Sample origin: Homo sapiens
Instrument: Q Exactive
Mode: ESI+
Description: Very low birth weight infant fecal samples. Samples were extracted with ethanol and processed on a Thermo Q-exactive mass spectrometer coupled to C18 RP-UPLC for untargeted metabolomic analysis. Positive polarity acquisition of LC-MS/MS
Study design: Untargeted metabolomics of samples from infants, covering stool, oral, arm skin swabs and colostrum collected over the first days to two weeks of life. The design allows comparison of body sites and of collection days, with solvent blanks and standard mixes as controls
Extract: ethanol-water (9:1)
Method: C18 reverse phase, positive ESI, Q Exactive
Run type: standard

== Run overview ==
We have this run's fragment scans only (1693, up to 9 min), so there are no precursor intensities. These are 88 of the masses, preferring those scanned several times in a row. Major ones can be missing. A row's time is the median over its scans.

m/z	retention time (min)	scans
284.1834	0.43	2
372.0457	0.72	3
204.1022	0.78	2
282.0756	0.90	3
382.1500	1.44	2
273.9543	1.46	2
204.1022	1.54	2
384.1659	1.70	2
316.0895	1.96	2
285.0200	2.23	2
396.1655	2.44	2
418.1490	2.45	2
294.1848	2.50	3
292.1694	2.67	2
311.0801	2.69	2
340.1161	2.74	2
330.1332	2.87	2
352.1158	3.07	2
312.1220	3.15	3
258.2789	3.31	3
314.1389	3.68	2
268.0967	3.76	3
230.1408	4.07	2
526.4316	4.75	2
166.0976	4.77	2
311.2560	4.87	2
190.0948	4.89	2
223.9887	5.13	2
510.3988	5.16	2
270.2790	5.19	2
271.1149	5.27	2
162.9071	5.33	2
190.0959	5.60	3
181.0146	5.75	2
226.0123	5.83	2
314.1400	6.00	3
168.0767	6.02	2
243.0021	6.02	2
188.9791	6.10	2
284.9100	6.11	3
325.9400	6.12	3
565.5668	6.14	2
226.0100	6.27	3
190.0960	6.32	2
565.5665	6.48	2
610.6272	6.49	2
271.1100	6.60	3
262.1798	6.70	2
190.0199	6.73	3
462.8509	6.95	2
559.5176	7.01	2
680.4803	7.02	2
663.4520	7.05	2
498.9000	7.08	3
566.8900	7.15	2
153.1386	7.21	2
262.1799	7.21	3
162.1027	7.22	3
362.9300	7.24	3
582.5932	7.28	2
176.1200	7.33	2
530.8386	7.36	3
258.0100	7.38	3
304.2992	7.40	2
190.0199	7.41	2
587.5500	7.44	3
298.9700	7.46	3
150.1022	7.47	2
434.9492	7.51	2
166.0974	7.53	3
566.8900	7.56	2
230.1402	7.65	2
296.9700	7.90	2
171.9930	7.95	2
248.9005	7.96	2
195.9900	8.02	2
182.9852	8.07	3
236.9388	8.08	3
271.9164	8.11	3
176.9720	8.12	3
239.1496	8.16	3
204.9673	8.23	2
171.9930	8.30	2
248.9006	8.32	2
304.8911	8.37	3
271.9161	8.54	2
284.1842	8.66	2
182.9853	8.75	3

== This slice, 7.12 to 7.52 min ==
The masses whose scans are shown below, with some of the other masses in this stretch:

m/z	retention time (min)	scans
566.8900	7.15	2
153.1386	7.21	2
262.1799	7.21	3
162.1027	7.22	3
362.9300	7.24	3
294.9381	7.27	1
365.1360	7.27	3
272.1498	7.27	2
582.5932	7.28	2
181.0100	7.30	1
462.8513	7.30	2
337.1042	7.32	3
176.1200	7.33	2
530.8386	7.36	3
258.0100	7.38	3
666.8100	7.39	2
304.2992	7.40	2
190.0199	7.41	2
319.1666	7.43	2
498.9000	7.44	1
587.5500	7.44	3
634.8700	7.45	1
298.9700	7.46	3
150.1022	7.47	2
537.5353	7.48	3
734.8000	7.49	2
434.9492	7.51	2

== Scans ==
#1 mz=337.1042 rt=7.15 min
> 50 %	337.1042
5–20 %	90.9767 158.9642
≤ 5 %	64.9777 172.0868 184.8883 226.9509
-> The ion is C18H18NaO5+. This ion alone may not settle the call.

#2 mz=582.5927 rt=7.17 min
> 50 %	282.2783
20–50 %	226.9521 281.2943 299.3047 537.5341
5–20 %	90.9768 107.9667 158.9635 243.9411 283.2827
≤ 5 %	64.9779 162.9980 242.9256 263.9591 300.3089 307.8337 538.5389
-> Tentatively N-[2-(hexadecanoylamino)ethyl]octadecanamide, CCCCCCCCCCCCCCCCCC(=O)NCCNC(=O)CCCCCCCCCCCCCCC or a related isomer (C36H72N2O2, [M+NH4]+).
Chance of each structure for C36H72N2O2 [M+NH4]+: N-[2-(hexadecanoylamino)ethyl]octadecanamide, CCCCCCCCCCCCCCCCCC(=O)NCCNC(=O)CCCCCCCCCCCCCCC 42%; something else 58%
Assigned peaks: 281.2943: C18H37N2+; 282.2783: C18H36NO+; 299.3047: C18H39N2O+; 537.5341: C34H69N2O2+ (C2H7N lost)

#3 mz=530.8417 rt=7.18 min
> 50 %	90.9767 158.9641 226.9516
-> Reads as salt cluster ion (C5H9O12Cl2Na7K+).

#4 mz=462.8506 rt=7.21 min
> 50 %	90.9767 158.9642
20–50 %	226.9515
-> Reads as salt cluster ion (C4H8O10Cl2Na6K+).

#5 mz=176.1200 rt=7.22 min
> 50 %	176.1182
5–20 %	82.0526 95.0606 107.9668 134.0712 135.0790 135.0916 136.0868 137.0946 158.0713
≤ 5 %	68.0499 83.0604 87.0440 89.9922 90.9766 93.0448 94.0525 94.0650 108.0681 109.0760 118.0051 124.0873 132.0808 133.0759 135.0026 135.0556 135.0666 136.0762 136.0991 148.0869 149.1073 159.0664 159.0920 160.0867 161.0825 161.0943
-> Ion formula probably C10H14N3+.
Assigned peaks: 68.0499: C4H6N+ (C6H8N2 lost); 83.0604: C4H7N2+ (C6H7N lost); 93.0448: C5H5N2+ (C5H9N lost); 94.0525: C5H6N2+•; 94.0650: C6H8N+ (C4H6N2 lost); 95.0606: C5H7N2+ (C5H7N lost); 109.0760: C6H9N2+ (C4H5N lost); 124.0873: C6H10N3+ (C4H4 lost); 132.0808: C9H10N+ (CH4N2 lost); 133.0759: C8H9N2+ (C2H5N lost); 134.0712: C7H8N3+ (C3H6 lost); 135.0790: C7H9N3+•; 135.0916: C8H11N2+ (C2H3N lost); 136.0868: C7H10N3+ (C3H4 lost); 136.0991: C8H12N2+•; 137.0946: C7H11N3+•; 148.0869: C8H10N3+ (C2H4 lost); 149.1073: C9H13N2+ (HCN lost); 159.0920: C10H11N2+ (NH3 lost); 160.0867: C9H10N3+ (CH4 lost); 176.1182: C10H14N3+ precursor

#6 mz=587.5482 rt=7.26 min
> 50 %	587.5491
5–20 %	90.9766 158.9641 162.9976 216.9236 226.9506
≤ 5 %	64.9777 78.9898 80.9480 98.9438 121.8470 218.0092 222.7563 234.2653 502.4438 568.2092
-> Likely inorganic or metal-containing ion.

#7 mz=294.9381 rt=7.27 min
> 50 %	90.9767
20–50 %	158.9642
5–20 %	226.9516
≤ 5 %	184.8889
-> Likely salt cluster ion.

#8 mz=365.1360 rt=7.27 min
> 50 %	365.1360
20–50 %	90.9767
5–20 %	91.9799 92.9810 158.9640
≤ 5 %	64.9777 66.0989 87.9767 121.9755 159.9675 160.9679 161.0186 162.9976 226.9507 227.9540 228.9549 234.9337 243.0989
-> The ion is C20H22NaO5+. This ion alone may not settle the call.

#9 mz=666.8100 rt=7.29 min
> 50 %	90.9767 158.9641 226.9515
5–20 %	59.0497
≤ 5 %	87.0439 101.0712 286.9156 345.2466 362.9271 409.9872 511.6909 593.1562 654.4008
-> Likely inorganic or metal-containing ion.

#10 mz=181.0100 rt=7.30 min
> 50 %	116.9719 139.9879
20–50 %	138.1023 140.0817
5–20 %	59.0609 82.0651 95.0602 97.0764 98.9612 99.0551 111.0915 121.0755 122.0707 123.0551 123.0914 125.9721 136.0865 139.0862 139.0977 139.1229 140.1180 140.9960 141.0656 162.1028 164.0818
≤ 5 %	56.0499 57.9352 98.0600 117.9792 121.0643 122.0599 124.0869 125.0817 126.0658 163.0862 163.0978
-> Not annotated.

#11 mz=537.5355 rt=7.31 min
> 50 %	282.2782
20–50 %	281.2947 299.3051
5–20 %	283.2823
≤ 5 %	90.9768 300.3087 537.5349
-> Tentatively N-[2-(hexadecanoylamino)ethyl]hexadecanamide, CCCCCCCCCCCCCCCC(=O)NCCNC(=O)CCCCCCCCCCCCCCC or a related isomer (C34H68N2O2, [M+H]+).
Assigned peaks: 281.2947: C18H37N2+; 282.2782: C18H36NO+; 299.3051: C18H39N2O+; 537.5349: C34H69N2O2+ precursor

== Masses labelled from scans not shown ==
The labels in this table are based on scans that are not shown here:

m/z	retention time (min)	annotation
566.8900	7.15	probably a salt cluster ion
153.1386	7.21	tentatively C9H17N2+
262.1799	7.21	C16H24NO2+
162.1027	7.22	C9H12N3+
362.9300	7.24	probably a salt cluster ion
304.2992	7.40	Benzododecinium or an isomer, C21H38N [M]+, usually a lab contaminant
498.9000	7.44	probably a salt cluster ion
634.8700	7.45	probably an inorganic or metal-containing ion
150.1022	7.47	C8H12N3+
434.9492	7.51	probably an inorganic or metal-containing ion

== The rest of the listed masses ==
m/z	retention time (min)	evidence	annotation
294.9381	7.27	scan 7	probably a salt cluster ion
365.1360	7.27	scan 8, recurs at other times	probably C20H22NaO5+ (perhaps background, or a peak's tail)
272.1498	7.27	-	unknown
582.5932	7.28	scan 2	tentatively N-[2-(hexadecanoylamino)ethyl]octadecanamide or an isomer, C36H72N2O2 [M+NH4]+, usually a lab contaminant
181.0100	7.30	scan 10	unknown
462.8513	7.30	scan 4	probably a salt cluster ion
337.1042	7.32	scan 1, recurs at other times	probably C18H18NaO5+ (perhaps background, or a peak's tail)
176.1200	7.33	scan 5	tentatively C10H14N3+
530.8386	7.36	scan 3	probably a salt cluster ion
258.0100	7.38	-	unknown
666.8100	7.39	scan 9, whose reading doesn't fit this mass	unknown
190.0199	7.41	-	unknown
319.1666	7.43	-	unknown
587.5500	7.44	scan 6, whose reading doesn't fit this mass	unknown
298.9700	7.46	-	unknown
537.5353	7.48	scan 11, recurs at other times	tentatively N-[2-(hexadecanoylamino)ethyl]hexadecanamide or an isomer, C34H68N2O2 [M+H]+, usually a lab contaminant (perhaps background, or a peak's tail)
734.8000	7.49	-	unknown